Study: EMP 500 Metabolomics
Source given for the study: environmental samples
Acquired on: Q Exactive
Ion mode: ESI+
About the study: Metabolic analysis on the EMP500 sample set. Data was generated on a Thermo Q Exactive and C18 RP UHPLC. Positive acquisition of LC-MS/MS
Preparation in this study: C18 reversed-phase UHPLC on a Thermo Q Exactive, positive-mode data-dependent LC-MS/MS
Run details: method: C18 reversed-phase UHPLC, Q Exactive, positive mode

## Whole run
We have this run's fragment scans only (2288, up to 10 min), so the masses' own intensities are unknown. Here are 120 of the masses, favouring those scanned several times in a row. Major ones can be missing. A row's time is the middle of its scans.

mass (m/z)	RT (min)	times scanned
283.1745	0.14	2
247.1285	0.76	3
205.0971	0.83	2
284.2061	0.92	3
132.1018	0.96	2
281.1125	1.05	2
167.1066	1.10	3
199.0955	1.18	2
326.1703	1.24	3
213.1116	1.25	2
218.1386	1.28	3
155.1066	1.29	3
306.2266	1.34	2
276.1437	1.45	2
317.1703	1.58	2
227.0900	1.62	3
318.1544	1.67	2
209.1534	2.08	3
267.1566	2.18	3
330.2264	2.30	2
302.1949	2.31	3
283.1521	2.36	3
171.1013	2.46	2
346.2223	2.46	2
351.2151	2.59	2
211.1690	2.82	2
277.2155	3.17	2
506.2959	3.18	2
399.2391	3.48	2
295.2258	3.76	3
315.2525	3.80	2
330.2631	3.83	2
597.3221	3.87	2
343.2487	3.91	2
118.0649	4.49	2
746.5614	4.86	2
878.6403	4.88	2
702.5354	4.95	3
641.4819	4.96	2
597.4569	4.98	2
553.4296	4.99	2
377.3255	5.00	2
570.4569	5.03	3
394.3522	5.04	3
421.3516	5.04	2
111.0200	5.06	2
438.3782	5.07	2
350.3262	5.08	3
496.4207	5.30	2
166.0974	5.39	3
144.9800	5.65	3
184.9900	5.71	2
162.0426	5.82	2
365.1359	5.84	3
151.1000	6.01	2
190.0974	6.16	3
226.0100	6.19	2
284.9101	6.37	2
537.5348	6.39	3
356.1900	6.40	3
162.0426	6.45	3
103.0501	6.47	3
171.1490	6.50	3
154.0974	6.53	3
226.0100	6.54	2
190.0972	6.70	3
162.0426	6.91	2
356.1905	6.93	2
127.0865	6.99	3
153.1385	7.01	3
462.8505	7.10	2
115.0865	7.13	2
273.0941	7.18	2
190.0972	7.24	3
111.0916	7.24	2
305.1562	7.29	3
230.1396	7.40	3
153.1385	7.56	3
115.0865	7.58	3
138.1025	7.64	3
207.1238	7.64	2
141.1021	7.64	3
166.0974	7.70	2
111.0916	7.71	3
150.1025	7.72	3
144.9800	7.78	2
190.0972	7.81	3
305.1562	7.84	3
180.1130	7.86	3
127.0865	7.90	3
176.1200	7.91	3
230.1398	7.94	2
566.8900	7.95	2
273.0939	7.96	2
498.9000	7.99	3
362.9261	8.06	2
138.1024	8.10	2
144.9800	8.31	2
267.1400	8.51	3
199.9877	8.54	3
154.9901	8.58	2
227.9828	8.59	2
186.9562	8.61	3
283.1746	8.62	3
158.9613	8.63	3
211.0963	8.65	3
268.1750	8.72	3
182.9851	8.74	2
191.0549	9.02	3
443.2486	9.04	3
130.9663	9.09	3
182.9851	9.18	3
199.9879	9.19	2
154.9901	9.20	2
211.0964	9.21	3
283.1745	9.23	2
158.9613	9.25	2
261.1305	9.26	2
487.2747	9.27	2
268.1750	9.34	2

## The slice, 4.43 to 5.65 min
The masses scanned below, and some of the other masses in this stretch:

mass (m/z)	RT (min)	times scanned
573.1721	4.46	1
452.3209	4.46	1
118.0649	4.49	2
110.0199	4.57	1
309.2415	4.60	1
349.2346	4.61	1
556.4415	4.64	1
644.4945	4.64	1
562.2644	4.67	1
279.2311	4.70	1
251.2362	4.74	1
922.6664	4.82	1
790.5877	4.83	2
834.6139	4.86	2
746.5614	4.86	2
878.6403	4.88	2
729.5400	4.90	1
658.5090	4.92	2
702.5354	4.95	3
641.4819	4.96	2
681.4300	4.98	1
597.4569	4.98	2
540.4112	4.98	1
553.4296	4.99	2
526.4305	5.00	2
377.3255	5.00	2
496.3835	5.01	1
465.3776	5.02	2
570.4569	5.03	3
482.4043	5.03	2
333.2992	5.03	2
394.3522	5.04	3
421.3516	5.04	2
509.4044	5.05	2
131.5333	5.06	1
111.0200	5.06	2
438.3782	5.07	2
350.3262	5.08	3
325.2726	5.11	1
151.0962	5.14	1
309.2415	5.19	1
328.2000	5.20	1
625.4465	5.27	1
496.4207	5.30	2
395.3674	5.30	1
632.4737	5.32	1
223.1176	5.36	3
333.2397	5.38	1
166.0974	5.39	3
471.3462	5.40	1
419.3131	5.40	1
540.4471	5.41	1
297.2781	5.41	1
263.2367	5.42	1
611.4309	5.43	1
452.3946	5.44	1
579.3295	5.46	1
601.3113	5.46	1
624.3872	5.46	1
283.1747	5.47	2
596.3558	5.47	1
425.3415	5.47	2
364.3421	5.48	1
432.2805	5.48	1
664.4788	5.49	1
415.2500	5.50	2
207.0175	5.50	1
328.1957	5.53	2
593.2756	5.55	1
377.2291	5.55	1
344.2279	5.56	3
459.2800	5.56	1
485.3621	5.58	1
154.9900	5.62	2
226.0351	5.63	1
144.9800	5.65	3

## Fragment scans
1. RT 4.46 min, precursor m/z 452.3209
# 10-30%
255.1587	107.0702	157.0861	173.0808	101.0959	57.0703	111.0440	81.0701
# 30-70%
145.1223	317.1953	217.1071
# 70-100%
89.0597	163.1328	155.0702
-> [M+NH4]+ of C22H42O8; best candidate, uncertain: Bis[2-(2-butoxyethoxy)ethyl] hexandioate, CCCCOCCOCCOC(=O)CCCCC(=O)OCCOCCOCCCC.
Annotated peaks: 57.0703 C4H9+; 81.0701 C6H9+; 89.0597 C4H9O2+; 101.0959 C6H13O+; 107.0702 C4H11O3+; 111.0440 C6H7O2+; 145.1223 C8H17O2+; 155.0702 C8H11O3+; 157.0861 C8H13O3+; 163.1328 C8H19O3+; 173.0808 C8H13O4+; 217.1071 C10H17O5+
Structure candidates for C22H42O8 [M+NH4]+, most likely first: Bis[2-(2-butoxyethoxy)ethyl] hexandioate, CCCCOCCOCCOC(=O)CCCCC(=O)OCCOCCOCCCC 69%; bis[2-(2-butoxyethoxy)ethyl] 2-propylpropanedioate, CCCCOCCOCCOC(=O)C(CCC)C(=O)OCCOCCOCCCC 3%; something else 28%

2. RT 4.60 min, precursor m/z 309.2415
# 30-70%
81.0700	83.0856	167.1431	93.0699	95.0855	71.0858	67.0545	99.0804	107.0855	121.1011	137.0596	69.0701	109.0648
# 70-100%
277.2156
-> Likely the lipid FA 18:3;O methyl ester (C19H32O3, [M+H]+).
Annotated peaks: 67.0545 C5H7+; 69.0701 C5H9+; 71.0858 C5H11+; 81.0700 C6H9+; 83.0856 C6H11+; 93.0699 C7H9+; 95.0855 C7H11+; 99.0804 C6H11O+; 107.0855 C8H11+; 109.0648 C7H9O+; 121.1011 C9H13+; 137.0596 C8H9O2+; 167.1431 C11H19O+; 277.2156 C18H29O2+ (loss of CH4O)

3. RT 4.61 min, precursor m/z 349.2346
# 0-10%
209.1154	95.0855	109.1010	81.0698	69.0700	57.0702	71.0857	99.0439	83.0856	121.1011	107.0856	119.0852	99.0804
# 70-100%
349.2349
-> Ion formula probably C19H34NaO4+.
Annotated peaks: 57.0702 C4H9+; 69.0700 C5H9+; 71.0857 C5H11+; 81.0698 C6H9+; 83.0856 C6H11+; 95.0855 C7H11+; 99.0439 C5H7O2+; 99.0804 C6H11O+; 107.0856 C8H11+; 109.1010 C8H13+; 119.0852 C9H11+; 121.1011 C9H13+; 209.1154 C10H18NaO3+; 349.2349 C19H34NaO4+ (precursor)

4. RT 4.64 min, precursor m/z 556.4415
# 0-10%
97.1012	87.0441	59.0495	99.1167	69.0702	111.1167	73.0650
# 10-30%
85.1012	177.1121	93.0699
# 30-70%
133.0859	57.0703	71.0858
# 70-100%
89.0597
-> Likely Octaethylene glycol monododecyl ether, CCCCCCCCCCCCOCCOCCOCCOCCOCCOCCOCCOCCO or a close isomer (C28H58O9, [M+NH4]+). Class: Organooxygen compounds.
Annotated peaks: 57.0703 C4H9+; 59.0495 C3H7O+; 69.0702 C5H9+; 71.0858 C5H11+; 73.0650 C4H9O+; 85.1012 C6H13+; 87.0441 C4H7O2+; 89.0597 C4H9O2+; 93.0699 C7H9+; 97.1012 C7H13+; 99.1167 C7H15+; 111.1167 C8H15+; 133.0859 C6H13O3+; 177.1121 C8H17O4+

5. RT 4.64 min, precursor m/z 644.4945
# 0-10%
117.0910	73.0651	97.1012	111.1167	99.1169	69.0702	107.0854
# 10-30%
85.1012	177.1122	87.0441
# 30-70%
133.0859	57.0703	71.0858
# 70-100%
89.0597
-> [M+NH4]+ of C32H66O11; a weak lead is CCCCCCCCCCCCOCCOCCOCCOCCOCCOCCOCCOCCOCCOCCO or something close to it. Class: Organooxygen compounds.
Annotated peaks: 57.0703 C4H9+; 69.0702 C5H9+; 71.0858 C5H11+; 73.0651 C4H9O+; 85.1012 C6H13+; 87.0441 C4H7O2+; 89.0597 C4H9O2+; 97.1012 C7H13+; 99.1169 C7H15+; 107.0854 C8H11+; 111.1167 C8H15+; 117.0910 C6H13O2+; 133.0859 C6H13O3+; 177.1122 C8H17O4+

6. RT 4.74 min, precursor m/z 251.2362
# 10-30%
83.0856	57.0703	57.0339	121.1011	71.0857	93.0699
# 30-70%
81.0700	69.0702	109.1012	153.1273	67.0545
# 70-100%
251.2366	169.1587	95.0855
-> C17H31O+; most likely C17H30O as [M+H]+. No structure assigned. Class: Organooxygen compounds.
Annotated peaks: 57.0339 C3H5O+; 57.0703 C4H9+; 67.0545 C5H7+; 69.0702 C5H9+; 71.0857 C5H11+; 81.0700 C6H9+; 83.0856 C6H11+; 93.0699 C7H9+; 95.0855 C7H11+; 109.1012 C8H13+; 121.1011 C9H13+; 153.1273 C10H17O+ (loss of C7H14); 169.1587 C11H21O+ (loss of C6H10); 251.2366 C17H31O+ (precursor)
Structure candidates for C17H30O [M+H]+, most likely first: CCCCCCCCC(=O)C=CC1CCCCC1 (in silico) 11%; something else 89%

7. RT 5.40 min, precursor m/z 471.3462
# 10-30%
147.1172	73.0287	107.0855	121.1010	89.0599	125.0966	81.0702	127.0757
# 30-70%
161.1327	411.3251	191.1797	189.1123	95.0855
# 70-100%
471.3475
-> C30H47O4+; most likely C30H46O4 as [M+H]+. No structure assigned. Class: Prenol lipids.
Annotated peaks: 73.0287 C3H5O2+; 81.0702 C6H9+; 95.0855 C7H11+; 107.0855 C8H11+; 121.1010 C9H13+; 125.0966 C8H13O+; 127.0757 C7H11O2+; 147.1172 C11H15+; 161.1327 C12H17+; 189.1123 C9H17O4+; 191.1797 C14H23+; 411.3251 C28H43O2+ (loss of C2H4O2); 471.3475 C30H47O4+ (precursor)

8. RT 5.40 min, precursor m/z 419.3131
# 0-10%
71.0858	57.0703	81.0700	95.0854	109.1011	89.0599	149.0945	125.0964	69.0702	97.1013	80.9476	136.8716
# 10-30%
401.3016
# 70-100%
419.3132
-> Ion formula probably C24H44NaO4+.
Annotated peaks: 57.0703 C4H9+; 69.0702 C5H9+; 71.0858 C5H11+; 81.0700 C6H9+; 95.0854 C7H11+; 97.1013 C7H13+; 109.1011 C8H13+; 125.0964 C8H13O+; 149.0945 C8H14NaO+; 401.3016 C24H42NaO3+ (loss of H2O); 419.3132 C24H44NaO4+ (precursor)

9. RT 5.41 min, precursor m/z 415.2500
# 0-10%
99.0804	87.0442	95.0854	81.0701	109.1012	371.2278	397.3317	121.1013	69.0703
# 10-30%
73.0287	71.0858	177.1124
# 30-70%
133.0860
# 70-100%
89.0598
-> Ranked ion formulas (unconfirmed): C22H39O5S+ 0.71. Under C22H39O5S+: assigned ions: 99.0804 C6H11O+, 95.0854 C7H11+, 87.0442 C4H7O2+, 81.0701 C6H9+, 73.0287 C3H5O2+, 71.0858 C5H11+. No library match.

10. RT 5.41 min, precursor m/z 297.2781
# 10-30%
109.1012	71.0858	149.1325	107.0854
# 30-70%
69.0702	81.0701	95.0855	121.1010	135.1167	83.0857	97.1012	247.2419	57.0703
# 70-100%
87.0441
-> A weak lead: FA 18:1 methyl ester, C19H36O2, [M+H]+.
Annotated peaks: 57.0703 C4H9+; 69.0702 C5H9+; 71.0858 C5H11+; 81.0701 C6H9+; 83.0857 C6H11+; 87.0441 C4H7O2+; 95.0855 C7H11+; 97.1012 C7H13+; 107.0854 C8H11+; 109.1012 C8H13+; 121.1010 C9H13+; 135.1167 C10H15+; 149.1325 C11H17+; 247.2419 C18H31+

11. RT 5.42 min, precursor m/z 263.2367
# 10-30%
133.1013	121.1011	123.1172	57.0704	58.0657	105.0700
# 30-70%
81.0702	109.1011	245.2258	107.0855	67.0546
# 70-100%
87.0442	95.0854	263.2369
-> The ion is C18H31O+. Class: Fatty Acyls.
Annotated peaks: 57.0704 C4H9+; 67.0546 C5H7+; 81.0702 C6H9+; 95.0854 C7H11+; 105.0700 C8H9+; 107.0855 C8H11+; 109.1011 C8H13+; 121.1011 C9H13+; 123.1172 C9H15+; 133.1013 C10H13+; 245.2258 C18H29+ (loss of H2O); 263.2369 C18H31O+ (precursor)

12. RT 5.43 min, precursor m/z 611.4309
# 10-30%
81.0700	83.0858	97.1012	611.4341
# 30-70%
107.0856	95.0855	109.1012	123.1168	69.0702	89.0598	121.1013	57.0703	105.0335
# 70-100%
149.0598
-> Fragments with one fitting formula: 123.1168 C9H15+, 121.1013 C9H13+, 109.1012 C8H13+, 107.0856 C8H11+, 97.1012 C7H13+, 95.0855 C7H11+, 89.0598 C4H9O2+, 83.0858 C6H11+, 81.0700 C6H9+, 69.0702 C5H9+, 57.0703 C4H9+. Formula: undetermined. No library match.

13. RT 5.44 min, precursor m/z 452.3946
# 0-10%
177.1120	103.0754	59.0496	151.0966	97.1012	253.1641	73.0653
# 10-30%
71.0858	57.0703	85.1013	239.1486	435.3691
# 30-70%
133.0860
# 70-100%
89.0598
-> [M+NH4]+ of C24H50O6; a weak lead is CCCCCCCCCCCCCCOCCOCCOCCOCCOCCO or something close to it. Class: Organooxygen compounds.
Annotated peaks: 57.0703 C4H9+; 59.0496 C3H7O+; 71.0858 C5H11+; 85.1013 C6H13+; 97.1012 C7H13+; 103.0754 C5H11O2+; 151.0966 C6H15O4+; 239.1486 C10H23O6+; 253.1641 C11H25O6+; 435.3691 C24H51O6+ (loss of NH3)

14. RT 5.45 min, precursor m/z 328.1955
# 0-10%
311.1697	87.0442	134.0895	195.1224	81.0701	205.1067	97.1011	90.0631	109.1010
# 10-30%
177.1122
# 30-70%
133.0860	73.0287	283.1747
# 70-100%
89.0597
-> Likely O=COCCOCCOCCOCCOCCOCCO (C13H26O8, [M+NH4]+). Class: Carboxylic acids and derivatives.
Annotated peaks: 73.0287 C3H5O2+; 89.0597 C4H9O2+ (piece *CCOCCO); 133.0860 C6H13O3+ (piece *CCOCCOCCO); 177.1122 C8H17O4+ (piece *CCOCCOCCOCCO); 283.1747 C12H27O7+ (loss of CH3NO)
Structure candidates for C13H26O8 [M+NH4]+, most likely first: O=COCCOCCOCCOCCOCCOCCO 75%; something else 25%

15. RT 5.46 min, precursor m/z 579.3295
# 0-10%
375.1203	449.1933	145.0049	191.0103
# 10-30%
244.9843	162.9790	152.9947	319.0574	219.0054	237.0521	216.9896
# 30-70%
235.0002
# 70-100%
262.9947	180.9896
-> Ion formula probably C28H52O10P+.
Annotated peaks: 145.0049 C5H6O3P+; 152.9947 C3H6O5P+; 162.9790 C4H4O5P+; 180.9896 C4H6O6P+; 191.0103 C6H8O5P+; 216.9896 C7H6O6P+; 219.0054 C7H8O6P+; 235.0002 C7H8O7P+; 237.0521 C8H14O6P+; 244.9843 C8H6O7P+; 262.9947 C8H8O8P+; 449.1933 C20H34O9P+

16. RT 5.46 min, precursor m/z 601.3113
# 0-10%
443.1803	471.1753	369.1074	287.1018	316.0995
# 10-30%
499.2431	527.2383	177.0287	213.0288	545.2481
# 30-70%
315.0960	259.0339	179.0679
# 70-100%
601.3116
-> C28H51NaO10P+; most likely C28H51O10P as [M+Na]+. No structure assigned.
Annotated peaks: 177.0287 C4H11NaO4P+; 179.0679 C8H12NaO3+; 213.0288 C7H11NaO4P+; 259.0339 C8H13NaO6P+; 287.1018 C11H21NaO5P+; 315.0960 C12H21NaO6P+; 369.1074 C15H23NaO7P+; 443.1803 C19H33NaO8P+; 471.1753 C20H33NaO9P+; 499.2431 C23H41NaO8P+; 527.2383 C24H41NaO9P+ (loss of C4H10O); 545.2481 C24H43NaO10P+ (loss of C4H8); 601.3116 C28H51NaO10P+ (precursor)

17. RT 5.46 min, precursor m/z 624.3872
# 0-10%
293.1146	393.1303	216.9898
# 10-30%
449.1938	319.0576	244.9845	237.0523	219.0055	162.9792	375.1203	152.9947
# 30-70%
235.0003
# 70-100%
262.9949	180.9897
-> Ion formula probably C30H59NO10P+.
Annotated peaks: 152.9947 C3H6O5P+; 162.9792 C4H4O5P+; 180.9897 C4H6O6P+; 216.9898 C7H6O6P+; 219.0055 C7H8O6P+; 235.0003 C7H8O7P+; 237.0523 C8H14O6P+; 244.9845 C8H6O7P+; 262.9949 C8H8O8P+; 293.1146 C12H22O6P+; 319.0576 C12H16O8P+

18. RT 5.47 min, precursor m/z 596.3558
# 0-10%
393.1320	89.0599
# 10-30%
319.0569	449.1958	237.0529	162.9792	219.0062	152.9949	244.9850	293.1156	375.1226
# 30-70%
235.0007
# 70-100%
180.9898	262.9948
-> Appears at about the same time as scan 16, and together they fit one molecule, C28H51O10P, as [M+Na]+ there and [M+NH4]+ here. That would make the ion C28H55NO10P+.
Annotated peaks: 152.9949 C3H6O5P+; 162.9792 C4H4O5P+; 180.9898 C4H6O6P+; 219.0062 C7H8O6P+; 235.0007 C7H8O7P+; 237.0529 C8H14O6P+; 244.9850 C8H6O7P+; 262.9948 C8H8O8P+; 293.1156 C12H22O6P+; 319.0569 C12H16O8P+
Structure candidates for C28H51O10P [M+NH4]+, most likely first: CCCCOC(=O)CC(C(=O)OCCCC)P(=O)(OCCCC)C(CC(=O)OCCCC)C(=O)OCCCC (in silico) 16%; something else 84%

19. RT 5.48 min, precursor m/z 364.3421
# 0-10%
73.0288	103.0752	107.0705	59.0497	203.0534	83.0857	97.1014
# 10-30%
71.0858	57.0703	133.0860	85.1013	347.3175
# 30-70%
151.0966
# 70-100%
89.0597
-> Likely 2-[2-(2-tetradecoxyethoxy)ethoxy]ethanol, CCCCCCCCCCCCCCOCCOCCOCCO or a close isomer (C20H42O4, [M+NH4]+). Class: Organooxygen compounds.
Annotated peaks: 57.0703 C4H9+; 59.0497 C3H7O+; 71.0858 C5H11+; 73.0288 C3H5O2+; 85.1013 C6H13+; 103.0752 C5H11O2+; 107.0705 C4H11O3+; 151.0966 C6H15O4+

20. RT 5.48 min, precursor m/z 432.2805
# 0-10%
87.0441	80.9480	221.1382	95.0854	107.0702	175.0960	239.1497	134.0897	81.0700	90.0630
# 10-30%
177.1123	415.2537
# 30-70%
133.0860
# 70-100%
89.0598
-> Likely Nonaethylene glycol, OCCOCCOCCOCCOCCOCCOCCOCCOCCO (C18H38O10, [M+NH4]+). Class: Organooxygen compounds.
Annotated peaks: 87.0441 C4H7O2+; 89.0598 C4H9O2+ (piece *CCOCCO); 133.0860 C6H13O3+ (piece *CCOCCOCCO); 177.1123 C8H17O4+ (piece *CCOCCOCCOCCO); 415.2537 C18H39O10+ (loss of NH3)
Structure candidates for C18H38O10 [M+NH4]+, most likely first: Nonaethylene glycol, OCCOCCOCCOCCOCCOCCOCCOCCOCCO 88%; something else 12%

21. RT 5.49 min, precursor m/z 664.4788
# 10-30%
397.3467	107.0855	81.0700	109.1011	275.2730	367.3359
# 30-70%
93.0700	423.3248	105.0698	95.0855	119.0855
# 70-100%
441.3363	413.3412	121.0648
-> Ranked ion formulas (unconfirmed): C38H66NO8+ 0.59. If right, neutral C38H65NO8, [M+H]+. Under C38H66NO8+: assigned ions: 441.3363 C29H45O3+, 413.3412 C28H45O2+, 397.3467 C28H45O+, 367.3359 C27H43+, 275.2730 C20H35+, 121.0648 C8H9O+, 119.0855 C9H11+, 109.1011 C8H13+, 107.0855 C8H11+, 105.0698 C8H9+, 95.0855 C7H11+, 93.0700 C7H9+, 81.0700 C6H9+. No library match.

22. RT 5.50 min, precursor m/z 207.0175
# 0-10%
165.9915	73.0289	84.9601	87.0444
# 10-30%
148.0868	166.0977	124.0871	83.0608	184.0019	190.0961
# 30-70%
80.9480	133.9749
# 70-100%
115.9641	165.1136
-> Fragments with one fitting formula: 87.0444 C4H7O2+, 83.0608 C4H7N2+, 73.0289 C3H5O2+. Formula: undetermined. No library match.

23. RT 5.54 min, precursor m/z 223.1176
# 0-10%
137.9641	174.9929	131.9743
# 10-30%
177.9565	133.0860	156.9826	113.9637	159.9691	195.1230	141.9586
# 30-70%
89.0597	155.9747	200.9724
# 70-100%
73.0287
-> [M+H]+ of C9H18O6; best candidate, uncertain: 2-[2-[2-(2-hydroxyethoxy)ethoxy]ethoxy]ethyl formate, O=COCCOCCOCCOCCO. Class: Carboxylic acids and derivatives.
Annotated peaks: 73.0287 C3H5O2+; 89.0597 C4H9O2+; 133.0860 C6H13O3+ (loss of C3H6O3); 195.1230 C8H19O5+ (loss of CO)
Structure candidates for C9H18O6 [M+H]+, most likely first: 2-[2-[2-(2-hydroxyethoxy)ethoxy]ethoxy]ethyl formate, O=COCCOCCOCCOCCO 51%; something else 49%

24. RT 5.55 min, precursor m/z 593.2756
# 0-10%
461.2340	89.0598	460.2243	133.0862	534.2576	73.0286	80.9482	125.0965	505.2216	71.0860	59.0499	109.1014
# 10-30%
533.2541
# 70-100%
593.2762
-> Ion formula probably C35H37N4O5+. Class: Tetrapyrroles and derivatives.
Annotated peaks: 59.0499 C3H7O+; 71.0860 C5H11+; 73.0286 C3H5O2+; 109.1014 C8H13+; 125.0965 C8H13O+; 461.2340 C30H29N4O+; 505.2216 C31H29N4O3+ (loss of C4H8O2); 533.2541 C33H33N4O3+ (loss of C2H4O2); 593.2762 C35H37N4O5+ (precursor)

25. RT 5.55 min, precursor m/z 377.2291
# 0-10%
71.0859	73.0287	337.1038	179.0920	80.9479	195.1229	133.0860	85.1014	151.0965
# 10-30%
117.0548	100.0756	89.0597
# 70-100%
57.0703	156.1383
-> Ion formula probably C20H34NaO5+. This ion alone may not settle the call.
Annotated peaks: 57.0703 C4H9+; 71.0859 C5H11+; 73.0287 C3H5O2+; 117.0548 C5H9O3+; 179.0920 C7H15O5+

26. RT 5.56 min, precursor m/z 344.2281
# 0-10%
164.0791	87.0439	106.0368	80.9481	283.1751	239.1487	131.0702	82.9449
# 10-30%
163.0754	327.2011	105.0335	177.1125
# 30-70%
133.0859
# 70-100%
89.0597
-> [M+NH4]+ of C14H30O8; best candidate, uncertain: heptaethylene glycol, OCCOCCOCCOCCOCCOCCOCCO. Class: Organooxygen compounds.
Annotated peaks: 87.0439 C4H7O2+; 89.0597 C4H9O2+; 105.0335 C7H5O+; 133.0859 C6H13O3+; 163.0754 C10H11O2+; 177.1125 C8H17O4+; 327.2011 C14H31O8+ (loss of NH3)
Structure candidates for C14H30O8 [M+NH4]+, most likely first: heptaethylene glycol, OCCOCCOCCOCCOCCOCCOCCO 61%; something else 39%

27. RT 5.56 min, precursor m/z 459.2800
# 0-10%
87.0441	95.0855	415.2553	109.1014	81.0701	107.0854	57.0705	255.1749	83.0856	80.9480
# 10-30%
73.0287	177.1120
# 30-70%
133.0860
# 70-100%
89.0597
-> [M+H]+ of C20H42O11; best candidate, uncertain: decaethylene glycol, OCCOCCOCCOCCOCCOCCOCCOCCOCCOCCO. Class: Organooxygen compounds.
Annotated peaks: 73.0287 C3H5O2+; 87.0441 C4H7O2+; 89.0597 C4H9O2+; 95.0855 C7H11+; 133.0860 C6H13O3+; 177.1120 C8H17O4+
Structure candidates for C20H42O11 [M+H]+, most likely first: decaethylene glycol, OCCOCCOCCOCCOCCOCCOCCOCCOCCOCCO 66%; something else 34%

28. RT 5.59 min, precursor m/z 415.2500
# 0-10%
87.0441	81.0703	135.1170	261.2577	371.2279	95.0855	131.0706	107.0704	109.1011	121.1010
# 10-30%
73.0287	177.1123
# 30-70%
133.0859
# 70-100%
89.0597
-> Ranked ion formulas (unconfirmed): C22H39O5S+ 0.76. If right, neutral C22H38O5S, [M+H]+. Under C22H39O5S+: peaks explained: 135.1170 C10H15+, 87.0441 C4H7O2+, 81.0703 C6H9+, 73.0287 C3H5O2+. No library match.

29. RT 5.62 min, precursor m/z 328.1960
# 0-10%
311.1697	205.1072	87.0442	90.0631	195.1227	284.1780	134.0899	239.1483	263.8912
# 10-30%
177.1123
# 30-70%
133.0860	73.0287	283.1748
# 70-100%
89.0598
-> Likely O=COCCOCCOCCOCCOCCOCCO (C13H26O8, [M+NH4]+). Class: Carboxylic acids and derivatives.
Annotated peaks: 73.0287 C3H5O2+; 89.0598 C4H9O2+ (piece *CCOCCO); 133.0860 C6H13O3+ (piece *CCOCCOCCO); 177.1123 C8H17O4+ (piece *CCOCCOCCOCCO); 283.1748 C12H27O7+ (loss of CH3NO); 311.1697 C13H27O8+ (loss of NH3)
Structure candidates for C13H26O8 [M+NH4]+, most likely first: O=COCCOCCOCCOCCOCCOCCO 75%; something else 25%

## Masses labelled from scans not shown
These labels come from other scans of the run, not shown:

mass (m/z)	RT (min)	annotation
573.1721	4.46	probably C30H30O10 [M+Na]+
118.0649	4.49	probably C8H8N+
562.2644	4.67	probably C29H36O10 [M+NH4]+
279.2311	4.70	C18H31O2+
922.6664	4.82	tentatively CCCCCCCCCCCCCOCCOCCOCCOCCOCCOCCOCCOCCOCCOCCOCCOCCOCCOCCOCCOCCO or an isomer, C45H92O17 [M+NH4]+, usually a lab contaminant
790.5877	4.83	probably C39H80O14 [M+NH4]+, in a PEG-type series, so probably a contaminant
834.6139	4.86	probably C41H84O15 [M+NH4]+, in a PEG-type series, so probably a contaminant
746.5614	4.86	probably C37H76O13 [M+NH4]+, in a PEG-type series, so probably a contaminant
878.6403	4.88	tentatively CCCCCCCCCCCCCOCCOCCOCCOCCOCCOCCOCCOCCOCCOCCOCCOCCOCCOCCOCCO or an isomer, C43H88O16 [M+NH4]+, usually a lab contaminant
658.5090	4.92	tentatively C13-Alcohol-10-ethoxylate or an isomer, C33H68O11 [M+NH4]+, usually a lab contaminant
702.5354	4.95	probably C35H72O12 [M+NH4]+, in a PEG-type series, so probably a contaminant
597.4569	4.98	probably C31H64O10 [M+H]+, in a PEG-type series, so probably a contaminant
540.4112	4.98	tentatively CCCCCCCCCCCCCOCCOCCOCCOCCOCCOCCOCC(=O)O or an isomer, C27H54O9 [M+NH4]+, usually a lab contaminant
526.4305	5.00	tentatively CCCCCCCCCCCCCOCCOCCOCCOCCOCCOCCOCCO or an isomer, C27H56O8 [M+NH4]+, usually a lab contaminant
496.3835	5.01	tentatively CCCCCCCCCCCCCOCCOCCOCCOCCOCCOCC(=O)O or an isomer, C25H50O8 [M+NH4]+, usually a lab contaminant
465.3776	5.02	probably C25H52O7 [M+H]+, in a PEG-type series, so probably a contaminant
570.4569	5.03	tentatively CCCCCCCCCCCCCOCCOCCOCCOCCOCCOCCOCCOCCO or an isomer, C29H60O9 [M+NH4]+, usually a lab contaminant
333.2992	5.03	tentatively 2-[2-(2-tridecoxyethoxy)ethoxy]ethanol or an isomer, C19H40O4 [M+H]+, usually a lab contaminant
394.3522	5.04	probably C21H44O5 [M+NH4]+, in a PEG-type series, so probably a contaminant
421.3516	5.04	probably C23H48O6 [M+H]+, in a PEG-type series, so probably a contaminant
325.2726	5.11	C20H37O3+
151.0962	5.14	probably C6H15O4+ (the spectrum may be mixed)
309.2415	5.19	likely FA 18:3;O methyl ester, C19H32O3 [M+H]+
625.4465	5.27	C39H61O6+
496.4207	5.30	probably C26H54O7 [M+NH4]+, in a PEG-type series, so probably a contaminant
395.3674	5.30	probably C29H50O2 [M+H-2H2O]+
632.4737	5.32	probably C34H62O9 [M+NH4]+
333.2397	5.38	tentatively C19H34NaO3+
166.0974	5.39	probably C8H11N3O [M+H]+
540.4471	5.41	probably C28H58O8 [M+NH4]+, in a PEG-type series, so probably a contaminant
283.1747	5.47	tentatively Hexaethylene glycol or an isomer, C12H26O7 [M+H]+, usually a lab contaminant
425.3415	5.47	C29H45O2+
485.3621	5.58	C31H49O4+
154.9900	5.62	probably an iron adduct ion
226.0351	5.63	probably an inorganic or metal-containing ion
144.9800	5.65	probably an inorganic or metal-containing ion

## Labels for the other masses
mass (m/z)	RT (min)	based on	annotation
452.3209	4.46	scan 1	tentatively Bis[2-(2-butoxyethoxy)ethyl] hexandioate, C22H42O8 [M+NH4]+, usually a lab contaminant
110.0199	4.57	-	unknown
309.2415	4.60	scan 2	likely FA 18:3;O methyl ester, C19H32O3 [M+H]+
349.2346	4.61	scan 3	tentatively C19H34NaO4+
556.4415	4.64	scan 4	likely Octaethylene glycol monododecyl ether or an isomer, C28H58O9 [M+NH4]+, usually a lab contaminant
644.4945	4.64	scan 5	tentatively CCCCCCCCCCCCOCCOCCOCCOCCOCCOCCOCCOCCOCCOCCO or an isomer, C32H66O11 [M+NH4]+, usually a lab contaminant
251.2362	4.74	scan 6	probably C17H30O [M+H]+
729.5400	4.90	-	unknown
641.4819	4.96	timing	probably [M+H]+ of the molecule that gives 658.5090 (tentatively C13-Alcohol-10-ethoxylate or an isomer), usually a lab contaminant
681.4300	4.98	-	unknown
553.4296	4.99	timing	probably [M+H]+ of the molecule that gives 570.4569 (tentatively CCCCCCCCCCCCCOCCOCCOCCOCCOCCOCCOCCOCCO or an isomer), usually a lab contaminant
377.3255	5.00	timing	probably [M+H]+ of the molecule that gives 394.3522 (C21H44O5), in a PEG-type series, so probably a contaminant
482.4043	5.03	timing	probably [M+NH4]+ of the molecule that gives 465.3776 (C25H52O7), in a PEG-type series, so probably a contaminant
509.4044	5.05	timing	probably [M+H]+ of the molecule that gives 526.4305 (tentatively CCCCCCCCCCCCCOCCOCCOCCOCCOCCOCCOCCO or an isomer), usually a lab contaminant
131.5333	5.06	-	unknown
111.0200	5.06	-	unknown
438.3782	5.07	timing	probably [M+NH4]+ of the molecule that gives 421.3516 (C23H48O6), in a PEG-type series, so probably a contaminant
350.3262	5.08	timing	probably [M+NH4]+ of the molecule that gives 333.2992 (tentatively 2-[2-(2-tridecoxyethoxy)ethoxy]ethanol or an isomer), usually a lab contaminant
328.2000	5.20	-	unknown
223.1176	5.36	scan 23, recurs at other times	tentatively 2-[2-[2-(2-hydroxyethoxy)ethoxy]ethoxy]ethyl formate, C9H18O6 [M+H]+, usually a lab contaminant (perhaps background, or a peak's tail)
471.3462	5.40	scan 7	probably C30H46O4 [M+H]+
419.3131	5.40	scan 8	tentatively C24H44NaO4+
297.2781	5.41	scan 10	tentatively FA 18:1 methyl ester, C19H36O2 [M+H]+
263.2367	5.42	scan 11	C18H31O+
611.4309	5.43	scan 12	unknown
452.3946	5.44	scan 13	tentatively CCCCCCCCCCCCCCOCCOCCOCCOCCOCCO or an isomer, C24H50O6 [M+NH4]+, usually a lab contaminant
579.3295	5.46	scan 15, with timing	probably [M+H]+ of the molecule that gives 596.3558 (C28H51O10P)
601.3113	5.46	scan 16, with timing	probably [M+Na]+ of the molecule that gives 596.3558 (C28H51O10P)
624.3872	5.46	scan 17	tentatively C30H59NO10P+
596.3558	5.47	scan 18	probably C28H51O10P [M+NH4]+
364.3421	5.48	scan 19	likely 2-[2-(2-tetradecoxyethoxy)ethoxy]ethanol or an isomer, C20H42O4 [M+NH4]+, usually a lab contaminant
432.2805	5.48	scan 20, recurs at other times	likely Nonaethylene glycol, C18H38O10 [M+NH4]+, usually a lab contaminant (perhaps background, or a peak's tail)
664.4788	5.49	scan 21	unknown
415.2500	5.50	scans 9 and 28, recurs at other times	unknown (perhaps background, or a peak's tail)
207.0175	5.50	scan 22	unknown
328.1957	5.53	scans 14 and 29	likely O=COCCOCCOCCOCCOCCOCCO, C13H26O8 [M+NH4]+, usually a lab contaminant
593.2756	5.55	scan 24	tentatively C35H37N4O5+
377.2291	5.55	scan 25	tentatively C20H34NaO5+
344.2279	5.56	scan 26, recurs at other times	tentatively heptaethylene glycol, C14H30O8 [M+NH4]+, usually a lab contaminant (perhaps background, or a peak's tail)
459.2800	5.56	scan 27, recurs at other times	tentatively decaethylene glycol, C20H42O11 [M+H]+, usually a lab contaminant (perhaps background, or a peak's tail)

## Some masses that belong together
- At 4.92 min, 2 masses probably come from one molecule, tentatively C13-Alcohol-10-ethoxylate or an isomer (C33H68O11), usually a lab contaminant: 658.5090 [M+NH4]+ and 641.4819 [M+H]+.
- At 5.00 min, 2 masses probably come from one molecule, tentatively CCCCCCCCCCCCCOCCOCCOCCOCCOCCOCCOCCO or an isomer (C27H56O8), usually a lab contaminant: 526.4305 [M+NH4]+ and 509.4044 [M+H]+.
- At 5.02 min, 2 masses probably come from one molecule, C25H52O7, in a PEG-type series, so probably a contaminant: 465.3776 [M+H]+ and 482.4043 [M+NH4]+.
- At 5.03 min, 2 masses probably come from one molecule, tentatively CCCCCCCCCCCCCOCCOCCOCCOCCOCCOCCOCCOCCO or an isomer (C29H60O9), usually a lab contaminant: 570.4569 [M+NH4]+ and 553.4296 [M+H]+.
- At 5.03 min, 2 masses probably come from one molecule, tentatively 2-[2-(2-tridecoxyethoxy)ethoxy]ethanol or an isomer (C19H40O4), usually a lab contaminant: 333.2992 [M+H]+ and 350.3262 [M+NH4]+.
- At 5.04 min, 2 masses probably come from one molecule, C21H44O5, in a PEG-type series, so probably a contaminant: 394.3522 [M+NH4]+ and 377.3255 [M+H]+.
- At 5.04 min, 2 masses probably come from one molecule, C23H48O6, in a PEG-type series, so probably a contaminant: 421.3516 [M+H]+ and 438.3782 [M+NH4]+.
- At 5.47 min, 3 masses probably come from one molecule, C28H51O10P: 596.3558 [M+NH4]+, 579.3295 [M+H]+ and 601.3113 [M+Na]+.